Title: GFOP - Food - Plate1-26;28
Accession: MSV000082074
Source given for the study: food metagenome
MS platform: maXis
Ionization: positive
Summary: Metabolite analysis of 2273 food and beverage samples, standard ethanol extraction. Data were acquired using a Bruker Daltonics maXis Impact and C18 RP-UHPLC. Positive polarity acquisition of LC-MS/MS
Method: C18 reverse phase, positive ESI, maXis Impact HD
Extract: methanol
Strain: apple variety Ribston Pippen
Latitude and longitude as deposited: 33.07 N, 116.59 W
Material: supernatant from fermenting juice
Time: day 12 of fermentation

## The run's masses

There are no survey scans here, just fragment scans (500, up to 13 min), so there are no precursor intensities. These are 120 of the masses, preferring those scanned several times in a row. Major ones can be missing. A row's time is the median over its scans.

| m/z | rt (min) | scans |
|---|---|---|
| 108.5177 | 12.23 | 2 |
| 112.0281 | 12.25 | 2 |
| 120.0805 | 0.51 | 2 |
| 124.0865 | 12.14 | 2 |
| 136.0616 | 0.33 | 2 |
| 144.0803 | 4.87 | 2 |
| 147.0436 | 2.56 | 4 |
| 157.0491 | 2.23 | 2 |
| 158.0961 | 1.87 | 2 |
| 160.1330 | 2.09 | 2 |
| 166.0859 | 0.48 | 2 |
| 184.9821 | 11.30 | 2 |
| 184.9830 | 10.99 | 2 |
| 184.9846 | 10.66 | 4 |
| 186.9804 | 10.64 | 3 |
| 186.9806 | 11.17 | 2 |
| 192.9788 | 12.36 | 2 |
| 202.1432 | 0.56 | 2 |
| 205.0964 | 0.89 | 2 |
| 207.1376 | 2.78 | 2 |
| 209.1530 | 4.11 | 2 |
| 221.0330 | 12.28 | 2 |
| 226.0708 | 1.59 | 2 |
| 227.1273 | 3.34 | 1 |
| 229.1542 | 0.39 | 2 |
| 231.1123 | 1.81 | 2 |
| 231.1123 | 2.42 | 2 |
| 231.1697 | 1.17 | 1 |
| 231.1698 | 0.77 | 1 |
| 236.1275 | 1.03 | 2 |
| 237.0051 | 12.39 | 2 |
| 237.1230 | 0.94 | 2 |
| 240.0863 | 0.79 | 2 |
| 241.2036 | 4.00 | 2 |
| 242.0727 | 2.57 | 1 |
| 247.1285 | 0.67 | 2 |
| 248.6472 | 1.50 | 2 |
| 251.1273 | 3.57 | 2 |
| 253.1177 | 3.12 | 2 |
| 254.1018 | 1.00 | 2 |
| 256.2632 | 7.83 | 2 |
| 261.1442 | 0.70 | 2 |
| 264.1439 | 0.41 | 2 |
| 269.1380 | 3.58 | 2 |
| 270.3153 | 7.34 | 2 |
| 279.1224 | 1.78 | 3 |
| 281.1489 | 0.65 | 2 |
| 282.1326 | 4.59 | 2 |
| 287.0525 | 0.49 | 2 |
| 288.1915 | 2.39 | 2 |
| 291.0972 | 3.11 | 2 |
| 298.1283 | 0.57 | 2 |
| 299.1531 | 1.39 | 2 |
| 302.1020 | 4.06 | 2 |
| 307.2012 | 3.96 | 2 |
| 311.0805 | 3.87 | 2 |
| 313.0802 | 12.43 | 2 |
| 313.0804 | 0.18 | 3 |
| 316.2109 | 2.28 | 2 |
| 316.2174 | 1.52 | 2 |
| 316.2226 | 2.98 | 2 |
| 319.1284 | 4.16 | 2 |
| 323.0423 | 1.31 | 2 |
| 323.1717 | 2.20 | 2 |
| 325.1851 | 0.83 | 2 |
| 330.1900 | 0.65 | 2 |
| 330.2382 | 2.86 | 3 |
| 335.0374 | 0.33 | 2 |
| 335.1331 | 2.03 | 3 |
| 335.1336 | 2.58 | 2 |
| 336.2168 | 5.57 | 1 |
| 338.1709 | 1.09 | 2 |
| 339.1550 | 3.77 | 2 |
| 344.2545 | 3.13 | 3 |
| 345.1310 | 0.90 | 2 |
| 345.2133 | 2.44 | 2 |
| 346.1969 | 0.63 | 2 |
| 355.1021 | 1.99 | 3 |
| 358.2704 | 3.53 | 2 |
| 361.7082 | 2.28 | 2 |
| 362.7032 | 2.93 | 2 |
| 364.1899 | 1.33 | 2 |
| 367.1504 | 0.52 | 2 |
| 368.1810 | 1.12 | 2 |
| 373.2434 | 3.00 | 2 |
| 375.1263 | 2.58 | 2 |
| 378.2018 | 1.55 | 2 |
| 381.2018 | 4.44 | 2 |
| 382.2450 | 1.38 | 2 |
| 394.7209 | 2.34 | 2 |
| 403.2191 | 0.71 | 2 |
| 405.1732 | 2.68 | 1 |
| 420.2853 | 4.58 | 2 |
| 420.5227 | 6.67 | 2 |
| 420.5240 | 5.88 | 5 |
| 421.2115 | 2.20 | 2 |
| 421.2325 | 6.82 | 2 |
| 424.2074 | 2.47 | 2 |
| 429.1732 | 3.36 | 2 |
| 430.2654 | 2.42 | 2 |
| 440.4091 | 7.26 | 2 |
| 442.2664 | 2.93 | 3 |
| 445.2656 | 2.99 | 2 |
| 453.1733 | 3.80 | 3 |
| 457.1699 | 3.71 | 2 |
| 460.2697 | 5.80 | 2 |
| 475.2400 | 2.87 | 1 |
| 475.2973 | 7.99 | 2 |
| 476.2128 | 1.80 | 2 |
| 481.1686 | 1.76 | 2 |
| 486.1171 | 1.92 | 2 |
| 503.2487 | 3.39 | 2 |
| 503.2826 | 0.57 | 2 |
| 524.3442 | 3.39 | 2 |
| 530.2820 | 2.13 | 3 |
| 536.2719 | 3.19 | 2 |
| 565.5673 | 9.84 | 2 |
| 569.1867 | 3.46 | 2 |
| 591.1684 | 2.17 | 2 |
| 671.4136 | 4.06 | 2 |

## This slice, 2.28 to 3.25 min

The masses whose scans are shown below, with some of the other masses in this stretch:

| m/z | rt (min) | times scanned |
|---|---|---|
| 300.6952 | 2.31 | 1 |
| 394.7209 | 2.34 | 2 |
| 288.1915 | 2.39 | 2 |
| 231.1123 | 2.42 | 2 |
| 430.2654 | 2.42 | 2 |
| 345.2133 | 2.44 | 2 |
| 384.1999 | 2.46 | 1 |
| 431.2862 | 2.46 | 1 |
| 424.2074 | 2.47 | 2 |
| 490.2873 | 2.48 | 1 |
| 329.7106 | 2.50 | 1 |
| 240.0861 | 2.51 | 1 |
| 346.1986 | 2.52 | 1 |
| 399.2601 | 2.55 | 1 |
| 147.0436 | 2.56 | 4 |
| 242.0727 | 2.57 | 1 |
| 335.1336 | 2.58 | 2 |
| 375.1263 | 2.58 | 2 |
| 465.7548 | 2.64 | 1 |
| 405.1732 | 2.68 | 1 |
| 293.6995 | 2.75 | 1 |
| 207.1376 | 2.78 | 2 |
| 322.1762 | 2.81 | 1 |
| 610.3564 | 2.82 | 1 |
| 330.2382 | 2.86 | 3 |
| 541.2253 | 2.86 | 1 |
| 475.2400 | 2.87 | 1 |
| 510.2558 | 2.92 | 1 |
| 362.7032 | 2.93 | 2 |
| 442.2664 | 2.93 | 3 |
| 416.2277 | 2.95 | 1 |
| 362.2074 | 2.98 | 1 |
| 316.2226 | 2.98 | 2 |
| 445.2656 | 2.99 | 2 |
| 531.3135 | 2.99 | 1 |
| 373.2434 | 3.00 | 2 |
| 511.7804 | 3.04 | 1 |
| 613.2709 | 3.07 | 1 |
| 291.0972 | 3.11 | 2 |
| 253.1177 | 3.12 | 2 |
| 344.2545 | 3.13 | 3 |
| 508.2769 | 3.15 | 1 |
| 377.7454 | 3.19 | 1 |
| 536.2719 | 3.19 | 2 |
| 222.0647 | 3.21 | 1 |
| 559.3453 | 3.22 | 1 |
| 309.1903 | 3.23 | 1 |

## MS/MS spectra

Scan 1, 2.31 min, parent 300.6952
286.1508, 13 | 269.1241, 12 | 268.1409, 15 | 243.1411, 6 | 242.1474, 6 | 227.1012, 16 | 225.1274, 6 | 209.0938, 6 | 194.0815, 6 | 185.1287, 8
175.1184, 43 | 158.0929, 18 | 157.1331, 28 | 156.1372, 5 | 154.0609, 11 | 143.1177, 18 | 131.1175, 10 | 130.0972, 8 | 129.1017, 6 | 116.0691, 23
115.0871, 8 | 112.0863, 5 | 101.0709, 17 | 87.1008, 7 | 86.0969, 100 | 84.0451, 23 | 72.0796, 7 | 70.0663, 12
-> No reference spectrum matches. No formula scored well. By mass alone: 86.0969 C5H12N+, 84.0451 C4H6NO+.

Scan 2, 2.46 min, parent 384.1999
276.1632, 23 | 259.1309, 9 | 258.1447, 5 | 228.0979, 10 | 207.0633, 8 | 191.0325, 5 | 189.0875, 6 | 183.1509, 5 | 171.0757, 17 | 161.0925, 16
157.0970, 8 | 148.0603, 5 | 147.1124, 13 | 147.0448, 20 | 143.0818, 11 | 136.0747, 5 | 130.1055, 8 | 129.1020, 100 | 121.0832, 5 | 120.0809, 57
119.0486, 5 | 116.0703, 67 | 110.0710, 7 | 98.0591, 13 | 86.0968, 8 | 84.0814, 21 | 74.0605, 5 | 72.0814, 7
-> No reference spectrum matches. No formula scored well. By mass alone: 171.0757 C7H11N2O3+, 157.0970 C7H13N2O2+, 147.1124 C6H15N2O2+, 116.0703 C5H10NO2+, 86.0968 C5H12N+, 84.0814 C5H10N+, 74.0605 C3H8NO+, 72.0814 C4H10N+.

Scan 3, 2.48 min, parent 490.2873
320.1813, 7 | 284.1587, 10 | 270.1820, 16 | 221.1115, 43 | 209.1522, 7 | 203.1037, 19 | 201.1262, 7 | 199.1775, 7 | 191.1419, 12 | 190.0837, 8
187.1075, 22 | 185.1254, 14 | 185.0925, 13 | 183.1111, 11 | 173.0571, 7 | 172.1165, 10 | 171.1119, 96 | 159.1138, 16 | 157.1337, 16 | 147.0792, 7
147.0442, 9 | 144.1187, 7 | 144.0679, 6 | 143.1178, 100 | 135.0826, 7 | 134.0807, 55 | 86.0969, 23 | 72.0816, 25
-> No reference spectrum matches. No formula scored well. By mass alone: 157.1337 C8H17N2O+, 143.1178 C7H15N2O+, 134.0807 C5H12NO3+, 86.0969 C5H12N+, 72.0816 C4H10N+.

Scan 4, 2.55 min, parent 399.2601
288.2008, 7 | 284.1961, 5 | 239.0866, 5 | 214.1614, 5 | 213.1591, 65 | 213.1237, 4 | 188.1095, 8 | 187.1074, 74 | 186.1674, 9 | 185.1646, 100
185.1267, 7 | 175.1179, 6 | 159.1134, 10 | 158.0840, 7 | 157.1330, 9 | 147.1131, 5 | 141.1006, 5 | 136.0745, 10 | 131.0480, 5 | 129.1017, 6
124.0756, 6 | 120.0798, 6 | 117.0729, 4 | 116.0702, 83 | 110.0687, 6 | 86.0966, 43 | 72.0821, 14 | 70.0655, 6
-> [M+H]+ of C19H34N4O5; a weak lead is CCC(C)C(N)C(=O)NC(C)C(=O)NC(C(=O)N1CCCC1C(=O)O)C(C)C or something close to it. Confidence 0.50.
Peak assignments: 70.0655: C4H8N+ | 86.0966: C5H12N+ | 116.0702: C5H10NO2+ | 124.0756: C7H10NO+ | 129.1017: C6H13N2O+ | 147.1131: C6H15N2O2+ | 157.1330: C8H17N2O+ | 159.1134: C7H15N2O2+ | 175.1179: C6H15N4O2+ | 185.1646: C10H21N2O+ | 187.1074: C8H15N2O3+ | 213.1237: C10H17N2O3+ | 213.1591: C11H21N2O2+ | 284.1961: C14H26N3O3+

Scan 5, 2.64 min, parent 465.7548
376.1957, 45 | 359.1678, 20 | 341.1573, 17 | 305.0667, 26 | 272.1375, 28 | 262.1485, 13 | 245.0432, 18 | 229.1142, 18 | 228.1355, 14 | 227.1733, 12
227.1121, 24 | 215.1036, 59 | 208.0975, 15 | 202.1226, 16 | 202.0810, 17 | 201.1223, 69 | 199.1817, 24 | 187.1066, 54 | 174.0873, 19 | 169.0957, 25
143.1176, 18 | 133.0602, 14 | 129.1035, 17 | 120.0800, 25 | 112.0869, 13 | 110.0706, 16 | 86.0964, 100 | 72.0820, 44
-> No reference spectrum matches. No formula scored well. By mass alone: 110.0706 C5H8N3+, 86.0964 C5H12N+.

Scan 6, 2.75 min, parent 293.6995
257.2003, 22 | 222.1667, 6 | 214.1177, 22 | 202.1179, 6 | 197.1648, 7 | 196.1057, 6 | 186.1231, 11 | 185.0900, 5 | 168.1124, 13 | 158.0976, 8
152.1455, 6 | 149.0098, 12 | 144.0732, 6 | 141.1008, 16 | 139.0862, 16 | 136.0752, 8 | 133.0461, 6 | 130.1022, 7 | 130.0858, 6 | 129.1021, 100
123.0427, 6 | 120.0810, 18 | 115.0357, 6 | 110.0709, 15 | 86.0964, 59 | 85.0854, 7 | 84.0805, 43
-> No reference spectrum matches. No formula scored well. By mass alone: 86.0964 C5H12N+, 84.0805 C5H10N+.

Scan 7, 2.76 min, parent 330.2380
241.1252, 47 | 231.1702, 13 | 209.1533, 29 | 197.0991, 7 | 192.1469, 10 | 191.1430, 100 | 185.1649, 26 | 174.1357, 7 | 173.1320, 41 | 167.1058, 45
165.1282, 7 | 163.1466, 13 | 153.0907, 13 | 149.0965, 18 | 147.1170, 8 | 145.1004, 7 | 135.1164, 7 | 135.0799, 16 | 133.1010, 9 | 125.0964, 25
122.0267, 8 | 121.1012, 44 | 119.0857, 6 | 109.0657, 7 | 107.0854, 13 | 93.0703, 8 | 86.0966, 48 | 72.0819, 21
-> C16H32N3O4+; most likely C16H31N3O4 as [M+H]+. No structure assigned. Confidence 0.99.
Peak assignments: 86.0966: C5H12N+ | 93.0703: C7H9+ | 107.0854: C8H11+ | 119.0857: C9H11+ | 121.1012: C9H13+ | 125.0964: C8H13O+ | 133.1010: C10H13+ | 135.0799: C9H11O+ | 135.1164: C10H15+ | 145.1004: C11H13+ | 147.1170: C11H15+ | 149.0965: C10H13O+ | 153.0907: C9H13O2+ | 167.1058: C10H15O2+ | 173.1320: C13H17+ | 185.1649: C10H21N2O+ | 191.1430: C13H19O+ | 209.1533: C13H21O2+ | 231.1702: C11H23N2O3+ loss of C5H9NO
Candidates for C16H31N3O4 [M+H]+, with the chance of each: Leu-Val-Val, CC(C)CC(N)C(=O)NC(C(=O)NC(C(=O)O)C(C)C)C(C)C, p=11% | other, p=89%

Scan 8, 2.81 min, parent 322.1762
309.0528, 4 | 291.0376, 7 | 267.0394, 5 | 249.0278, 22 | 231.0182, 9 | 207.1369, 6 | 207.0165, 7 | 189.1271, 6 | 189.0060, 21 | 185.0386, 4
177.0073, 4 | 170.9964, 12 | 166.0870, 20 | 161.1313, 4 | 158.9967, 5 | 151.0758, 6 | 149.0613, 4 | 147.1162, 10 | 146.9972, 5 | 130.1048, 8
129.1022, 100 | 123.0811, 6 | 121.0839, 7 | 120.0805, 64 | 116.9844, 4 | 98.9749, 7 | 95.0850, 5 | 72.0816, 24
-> C16H24N3O4+; most likely C16H23N3O4 as [M+H]+. No structure assigned. Confidence 0.99.
Peak assignments: 72.0816: C4H10N+ | 95.0850: C7H11+ | 123.0811: C8H11O+ | 129.1022: C6H13N2O+ | 147.1162: C11H15+ | 151.0758: C9H11O2+ | 166.0870: C9H12NO2+ | 189.1271: C13H17O+ | 207.1369: C13H19O2+

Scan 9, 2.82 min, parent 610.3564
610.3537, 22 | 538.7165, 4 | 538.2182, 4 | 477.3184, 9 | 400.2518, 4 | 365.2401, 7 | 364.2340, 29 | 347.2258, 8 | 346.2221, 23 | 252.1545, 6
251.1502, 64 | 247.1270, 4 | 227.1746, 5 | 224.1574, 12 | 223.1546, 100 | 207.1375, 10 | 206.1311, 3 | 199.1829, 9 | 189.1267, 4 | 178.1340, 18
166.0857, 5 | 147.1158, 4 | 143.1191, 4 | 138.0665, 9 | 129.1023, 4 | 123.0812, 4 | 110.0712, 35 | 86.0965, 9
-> C28H48N7O8+; most likely C28H47N7O8 as [M+H]+. No structure assigned. Confidence 0.98.
Peak assignments: 86.0965: C5H12N+ | 110.0712: C5H8N3+ | 129.1023: C6H13N2O+ | 138.0665: C6H8N3O+ | 147.1158: C11H15+ | 166.0857: C9H12NO2+ | 178.1340: C10H16N3+ | 207.1375: C13H19O2+ | 227.1746: C12H23N2O2+ | 251.1502: C12H19N4O2+ | 400.2518: C13H34N7O7+ | 610.3537: C28H48N7O8+ precursor

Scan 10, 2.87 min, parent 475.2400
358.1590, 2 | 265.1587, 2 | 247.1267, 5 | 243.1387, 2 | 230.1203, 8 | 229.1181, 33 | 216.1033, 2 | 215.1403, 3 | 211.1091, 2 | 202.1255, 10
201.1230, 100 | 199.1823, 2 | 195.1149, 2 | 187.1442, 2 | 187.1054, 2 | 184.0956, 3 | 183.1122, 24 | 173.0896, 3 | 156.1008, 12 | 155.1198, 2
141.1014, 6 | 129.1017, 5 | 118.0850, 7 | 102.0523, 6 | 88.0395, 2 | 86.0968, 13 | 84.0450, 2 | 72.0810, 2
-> Ion formula C20H35N4O9+; adduct and structure open. Confidence 0.98.
Peak assignments: 86.0968: C5H12N+ | 129.1017: C6H13N2O+ | 141.1014: C7H13N2O+ | 156.1008: C8H14NO2+ | 183.1122: C9H15N2O2+ | 201.1230: C9H17N2O3+ | 229.1181: C10H17N2O4+

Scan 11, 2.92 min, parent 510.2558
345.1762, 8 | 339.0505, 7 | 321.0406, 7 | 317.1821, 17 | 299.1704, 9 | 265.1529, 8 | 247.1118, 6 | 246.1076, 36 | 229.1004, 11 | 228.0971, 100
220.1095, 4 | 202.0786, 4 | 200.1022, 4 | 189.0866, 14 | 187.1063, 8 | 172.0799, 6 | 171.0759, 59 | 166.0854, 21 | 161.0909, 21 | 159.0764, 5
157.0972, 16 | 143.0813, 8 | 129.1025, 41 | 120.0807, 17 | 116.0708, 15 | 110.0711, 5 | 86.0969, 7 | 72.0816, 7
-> C23H36N5O8+; most likely C23H35N5O8 as [M+H]+. No structure assigned. Confidence 0.94.
Peak assignments: 72.0816: C4H10N+ | 86.0969: C5H12N+ | 110.0711: C5H8N3+ | 116.0708: C5H10NO2+ | 129.1025: C6H13N2O+ | 143.0813: C6H11N2O2+ | 157.0972: C7H13N2O2+ | 159.0764: C6H11N2O3+ | 166.0854: C9H12NO2+ | 171.0759: C7H11N2O3+ | 189.0866: C7H13N2O4+ | 228.0971: C9H14N3O4+ | 246.1076: C9H16N3O5+ | 317.1821: C13H25N4O5+ | 345.1762: C14H25N4O6+
Candidates for C23H35N5O8 [M+H]+, with the chance of each: CC(C)C(NC(=O)CNC(=O)C(NC(=O)C(N)CO)C(C)O)C(=O)NC(Cc1ccccc1)C(=O)O (in silico), p=15% | other, p=85%

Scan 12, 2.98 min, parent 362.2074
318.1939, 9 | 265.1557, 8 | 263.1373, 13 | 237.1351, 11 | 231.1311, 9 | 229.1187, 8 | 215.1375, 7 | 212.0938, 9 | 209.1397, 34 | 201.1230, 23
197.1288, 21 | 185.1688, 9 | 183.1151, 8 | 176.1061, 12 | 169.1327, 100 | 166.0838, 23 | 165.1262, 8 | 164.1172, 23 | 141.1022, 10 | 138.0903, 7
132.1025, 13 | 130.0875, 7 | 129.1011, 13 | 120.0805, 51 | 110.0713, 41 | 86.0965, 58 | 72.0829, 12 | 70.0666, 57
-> C19H28N3O4+; most likely C19H27N3O4 as [M+H]+. No structure assigned. Confidence 0.91.
Peak assignments: 86.0965: C5H12N+ | 110.0713: C5H8N3+ | 129.1011: C6H13N2O+ | 132.1025: C6H14NO2+ | 138.0903: C8H12NO+ | 141.1022: C7H13N2O+ | 164.1172: C9H14N3+ | 169.1327: C9H17N2O+ | 176.1061: C11H14NO+ | 197.1288: C10H17N2O2+ | 201.1230: C9H17N2O3+ | 209.1397: C12H19NO2+• | 215.1375: C10H19N2O3+ | 229.1187: C10H17N2O4+ | 237.1351: C13H19NO3+• | 263.1373: C14H19N2O3+ loss of C5H9NO | 265.1557: C14H21N2O3+ loss of C5H7NO
Candidates for C19H27N3O4 [M+H]+, with the chance of each: Pro-Val-Phe, CC(C)C(NC(=O)C1CCCN1)C(=O)NC(Cc1ccccc1)C(=O)O, p=53% | other, p=47%

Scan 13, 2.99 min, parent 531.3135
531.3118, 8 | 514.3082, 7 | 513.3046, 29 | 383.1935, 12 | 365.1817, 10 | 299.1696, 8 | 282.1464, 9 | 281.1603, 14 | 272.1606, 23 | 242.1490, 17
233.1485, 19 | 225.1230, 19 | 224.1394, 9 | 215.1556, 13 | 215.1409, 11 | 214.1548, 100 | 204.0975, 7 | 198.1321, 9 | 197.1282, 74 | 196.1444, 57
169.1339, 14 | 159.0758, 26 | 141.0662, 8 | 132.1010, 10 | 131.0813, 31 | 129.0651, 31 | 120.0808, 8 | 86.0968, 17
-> C23H43N6O8+; most likely C23H42N6O8 as [M+H]+. No structure assigned. Confidence 0.97.
Peak assignments: 86.0968: C5H12N+ | 129.0651: C5H9N2O2+ | 131.0813: C5H11N2O2+ | 132.1010: C6H14NO2+ | 141.0662: C6H9N2O2+ | 159.0758: C6H11N2O3+ | 169.1339: C9H17N2O+ | 196.1444: C10H18N3O+ | 197.1282: C10H17N2O2+ | 204.0975: C7H14N3O4+ | 214.1548: C10H20N3O2+ | 215.1409: C13H17N3+• | 224.1394: C11H18N3O2+ | 225.1230: C11H17N2O3+ | 233.1485: C10H21N2O4+ | 242.1490: C11H20N3O3+ | 272.1606: C12H22N3O4+ | 365.1817: C19H27NO6+• | 513.3046: C23H41N6O7+ loss of H2O | 531.3118: C23H43N6O8+ precursor

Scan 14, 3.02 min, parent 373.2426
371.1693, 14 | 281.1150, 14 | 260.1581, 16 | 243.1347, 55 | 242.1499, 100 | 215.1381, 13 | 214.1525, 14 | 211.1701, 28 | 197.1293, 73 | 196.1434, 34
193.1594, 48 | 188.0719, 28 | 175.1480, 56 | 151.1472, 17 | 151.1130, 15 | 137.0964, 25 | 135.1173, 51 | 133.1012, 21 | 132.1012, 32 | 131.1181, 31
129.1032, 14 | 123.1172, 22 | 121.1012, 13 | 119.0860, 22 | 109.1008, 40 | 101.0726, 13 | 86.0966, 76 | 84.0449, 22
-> C17H33N4O5+; most likely C17H32N4O5 as [M+H]+. No structure assigned. Confidence 0.94.
Peak assignments: 84.0449: C4H6NO+ | 86.0966: C5H12N+ | 109.1008: C8H13+ | 119.0860: C9H11+ | 121.1012: C9H13+ | 123.1172: C9H15+ | 131.1181: C6H15N2O+ | 132.1012: C6H14NO2+ | 133.1012: C10H13+ | 135.1173: C10H15+ | 137.0964: C9H13O+ | 151.1472: C11H19+ | 175.1480: C13H19+ | 193.1594: C13H21O+ | 196.1434: C10H18N3O+ | 197.1293: C10H17N2O2+ | 211.1701: C13H23O2+ | 215.1381: C10H19N2O3+ | 242.1499: C11H20N3O3+ | 243.1347: C11H19N2O4+

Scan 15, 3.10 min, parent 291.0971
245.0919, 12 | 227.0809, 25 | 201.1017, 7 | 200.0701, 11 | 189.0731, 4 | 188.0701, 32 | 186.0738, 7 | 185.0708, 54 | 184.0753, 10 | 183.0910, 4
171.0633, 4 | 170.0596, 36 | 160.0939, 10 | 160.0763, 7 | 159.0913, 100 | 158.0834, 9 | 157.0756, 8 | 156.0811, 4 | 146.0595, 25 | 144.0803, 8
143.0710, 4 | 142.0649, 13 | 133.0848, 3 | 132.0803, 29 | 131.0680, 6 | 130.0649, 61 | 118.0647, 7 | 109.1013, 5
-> Ion formula C14H15N2O5+; adduct and structure open. Confidence 1.00.
Peak assignments: 118.0647: C8H8N+ | 130.0649: C9H8N+ | 132.0803: C9H10N+ | 142.0649: C10H8N+ | 144.0803: C10H10N+ | 146.0595: C9H8NO+ | 157.0756: C10H9N2+ | 159.0913: C10H11N2+ | 160.0763: C10H10NO+ | 170.0596: C11H8NO+ | 184.0753: C12H10NO+ | 185.0708: C11H9N2O+ | 188.0701: C11H10NO2+ | 200.0701: C12H10NO2+ loss of C2H5NO3 | 201.1017: C12H13N2O+ loss of C2H2O4 | 227.0809: C13H11N2O2+ loss of CH2O2 + H2O | 245.0919: C13H13N2O3+ loss of CH2O2

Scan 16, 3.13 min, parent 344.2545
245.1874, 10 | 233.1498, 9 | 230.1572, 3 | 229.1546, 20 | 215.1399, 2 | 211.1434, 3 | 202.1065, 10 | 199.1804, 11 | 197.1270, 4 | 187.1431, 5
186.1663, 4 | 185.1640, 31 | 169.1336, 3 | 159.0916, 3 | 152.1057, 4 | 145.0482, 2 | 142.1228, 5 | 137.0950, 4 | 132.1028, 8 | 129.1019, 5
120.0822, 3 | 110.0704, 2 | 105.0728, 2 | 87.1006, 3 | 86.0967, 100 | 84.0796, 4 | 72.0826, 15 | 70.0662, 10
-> C17H34N3O4+; most likely C17H33N3O4 as [M+H]+. No structure assigned. Confidence 0.95. Class: Polypeptides.
Peak assignments: 86.0967: C5H12N+ | 129.1019: C6H13N2O+ | 142.1228: C8H16NO+ | 185.1640: C10H21N2O+ | 187.1431: C9H19N2O2+ | 197.1270: C10H17N2O2+ | 199.1804: C11H23N2O+ | 202.1065: C9H16NO4+ | 229.1546: C11H21N2O3+ | 233.1498: C10H21N2O4+ | 245.1874: C15H23N3+•

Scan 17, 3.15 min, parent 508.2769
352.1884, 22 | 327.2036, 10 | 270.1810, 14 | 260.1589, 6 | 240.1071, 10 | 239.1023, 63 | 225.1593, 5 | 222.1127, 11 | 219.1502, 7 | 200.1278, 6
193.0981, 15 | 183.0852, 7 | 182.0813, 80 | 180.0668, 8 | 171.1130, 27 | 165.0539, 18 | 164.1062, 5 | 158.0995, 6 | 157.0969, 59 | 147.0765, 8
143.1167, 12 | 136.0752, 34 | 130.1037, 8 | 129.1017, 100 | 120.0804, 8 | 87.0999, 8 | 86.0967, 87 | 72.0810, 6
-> C24H38N5O7+; most likely C24H37N5O7 as [M+H]+. No structure assigned. Confidence 0.98.
Peak assignments: 72.0810: C4H10N+ | 86.0967: C5H12N+ | 129.1017: C6H13N2O+ | 136.0752: C8H10NO+ | 147.0765: C5H11N2O3+ | 157.0969: C7H13N2O2+ | 164.1062: C10H14NO+ | 165.0539: C9H9O3+ | 171.1130: C8H15N2O2+ | 182.0813: C9H12NO3+ | 200.1278: C10H18NO3+ | 219.1502: C13H19N2O+ | 222.1127: C12H16NO3+ | 225.1593: C12H21N2O2+ | 239.1023: C11H15N2O4+ | 260.1589: C11H22N3O4+ | 270.1810: C13H24N3O3+ | 352.1884: C22H26NO3+

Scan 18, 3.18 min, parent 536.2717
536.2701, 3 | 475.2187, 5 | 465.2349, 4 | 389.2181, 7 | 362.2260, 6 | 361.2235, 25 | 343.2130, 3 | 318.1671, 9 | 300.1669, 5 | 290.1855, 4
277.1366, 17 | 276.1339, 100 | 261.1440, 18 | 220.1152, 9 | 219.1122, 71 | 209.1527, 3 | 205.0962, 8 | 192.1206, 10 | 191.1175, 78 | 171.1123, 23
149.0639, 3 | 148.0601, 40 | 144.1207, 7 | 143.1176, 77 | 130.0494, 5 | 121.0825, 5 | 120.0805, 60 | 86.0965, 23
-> C25H38N5O8+; most likely C25H37N5O8 as [M+H]+. No structure assigned. Confidence 1.00.
Peak assignments: 86.0965: C5H12N+ | 130.0494: C5H8NO3+ | 143.1176: C7H15N2O+ | 148.0601: C5H10NO4+ | 171.1123: C8H15N2O2+ | 191.1175: C11H15N2O+ | 205.0962: C11H13N2O2+ | 219.1122: C12H15N2O2+ | 261.1440: C11H21N2O5+ | 276.1339: C14H18N3O3+ | 300.1669: C12H22N5O4+ | 465.2349: C22H33N4O7+ loss of C3H5NO | 475.2187: C23H31N4O7+ loss of C2H7NO | 536.2701: C25H38N5O8+ precursor
Candidates for C25H37N5O8 [M+H]+, with the chance of each: CC(C)CC(NC(=O)CNC(=O)C(Cc1ccccc1)NC(=O)C(C)N)C(=O)NC(CCC(=O)O)C(=O)O (in silico), p=6% | CCC(C)C(NC(=O)CNC(=O)C(Cc1ccccc1)NC(=O)C(C)N)C(=O)NC(CCC(=O)O)C(=O)O (in silico), p=5% | other, p=89%

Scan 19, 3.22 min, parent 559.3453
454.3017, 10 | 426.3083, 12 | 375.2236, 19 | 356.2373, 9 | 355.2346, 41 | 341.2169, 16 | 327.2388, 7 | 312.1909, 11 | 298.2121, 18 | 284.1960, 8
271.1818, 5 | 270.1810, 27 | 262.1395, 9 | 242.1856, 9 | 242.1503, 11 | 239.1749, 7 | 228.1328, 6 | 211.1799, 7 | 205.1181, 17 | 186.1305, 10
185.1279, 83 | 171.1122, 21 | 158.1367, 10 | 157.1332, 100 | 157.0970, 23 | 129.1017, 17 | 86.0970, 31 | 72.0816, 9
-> C25H47N6O8+; most likely C25H46N6O8 as [M+H]+. No structure assigned. Confidence 0.98. Class: Polypeptides.
Peak assignments: 72.0816: C4H10N+ | 86.0970: C5H12N+ | 129.1017: C6H13N2O+ | 157.0970: C7H13N2O2+ | 157.1332: C8H17N2O+ | 171.1122: C8H15N2O2+ | 185.1279: C9H17N2O2+ | 205.1181: C8H17N2O4+ | 211.1799: C12H23N2O+ | 239.1749: C13H23N2O2+ | 242.1503: C11H20N3O3+ | 242.1856: C12H24N3O2+ | 262.1395: C10H20N3O5+ | 270.1810: C13H24N3O3+ | 284.1960: C14H26N3O3+ | 298.2121: C15H28N3O3+ | 312.1909: C15H26N3O4+ | 327.2388: C16H31N4O3+ | 355.2346: C17H31N4O4+ | 375.2236: C16H31N4O6+ | 454.3017: C22H40N5O5+

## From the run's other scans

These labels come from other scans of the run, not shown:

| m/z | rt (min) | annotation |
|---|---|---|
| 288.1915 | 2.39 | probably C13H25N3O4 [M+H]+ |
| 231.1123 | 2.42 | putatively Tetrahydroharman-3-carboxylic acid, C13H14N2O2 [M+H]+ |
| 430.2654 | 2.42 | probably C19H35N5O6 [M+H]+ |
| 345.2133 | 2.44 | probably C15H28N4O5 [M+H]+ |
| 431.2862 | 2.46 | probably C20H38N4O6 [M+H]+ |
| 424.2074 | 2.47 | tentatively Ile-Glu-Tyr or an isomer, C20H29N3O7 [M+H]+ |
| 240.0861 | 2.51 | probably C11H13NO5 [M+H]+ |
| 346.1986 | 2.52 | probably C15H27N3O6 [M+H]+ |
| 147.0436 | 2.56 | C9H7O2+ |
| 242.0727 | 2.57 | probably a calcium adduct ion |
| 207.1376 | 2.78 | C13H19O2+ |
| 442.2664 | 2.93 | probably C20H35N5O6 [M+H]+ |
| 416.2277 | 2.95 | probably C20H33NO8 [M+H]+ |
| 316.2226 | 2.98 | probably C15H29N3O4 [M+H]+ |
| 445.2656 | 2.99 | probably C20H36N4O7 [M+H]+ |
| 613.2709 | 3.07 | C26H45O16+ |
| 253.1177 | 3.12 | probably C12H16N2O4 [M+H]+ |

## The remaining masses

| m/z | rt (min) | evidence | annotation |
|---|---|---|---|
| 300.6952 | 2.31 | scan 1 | unlabelled |
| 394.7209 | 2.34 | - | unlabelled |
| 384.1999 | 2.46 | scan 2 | unlabelled |
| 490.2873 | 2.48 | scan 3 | unlabelled |
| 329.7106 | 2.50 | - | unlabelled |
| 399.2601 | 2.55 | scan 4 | tentatively CCC(C)C(N)C(=O)NC(C)C(=O)NC(C(=O)N1CCCC1C(=O)O)C(C)C or an isomer, C19H34N4O5 [M+H]+ |
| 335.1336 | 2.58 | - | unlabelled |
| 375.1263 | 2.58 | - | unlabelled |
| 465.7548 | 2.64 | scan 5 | unlabelled |
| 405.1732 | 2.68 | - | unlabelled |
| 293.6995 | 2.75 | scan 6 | unlabelled |
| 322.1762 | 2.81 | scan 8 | probably C16H23N3O4 [M+H]+ |
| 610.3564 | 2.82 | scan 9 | probably C28H47N7O8 [M+H]+ |
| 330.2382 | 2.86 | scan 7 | probably C16H31N3O4 [M+H]+ |
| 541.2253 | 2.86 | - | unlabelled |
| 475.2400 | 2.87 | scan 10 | C20H35N4O9+ |
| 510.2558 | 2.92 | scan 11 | probably C23H35N5O8 [M+H]+ |
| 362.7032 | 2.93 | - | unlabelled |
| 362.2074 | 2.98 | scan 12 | probably C19H27N3O4 [M+H]+ |
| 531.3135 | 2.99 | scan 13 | probably C23H42N6O8 [M+H]+ |
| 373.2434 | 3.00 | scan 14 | probably C17H32N4O5 [M+H]+ |
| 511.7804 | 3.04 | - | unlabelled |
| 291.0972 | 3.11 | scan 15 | C14H15N2O5+ |
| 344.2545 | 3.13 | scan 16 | probably C17H33N3O4 [M+H]+ |
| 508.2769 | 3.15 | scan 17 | probably C24H37N5O7 [M+H]+ |
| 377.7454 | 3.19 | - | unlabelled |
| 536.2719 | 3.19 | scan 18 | probably C25H37N5O8 [M+H]+ |
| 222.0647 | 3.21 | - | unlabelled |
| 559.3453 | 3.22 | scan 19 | probably C25H46N6O8 [M+H]+ |
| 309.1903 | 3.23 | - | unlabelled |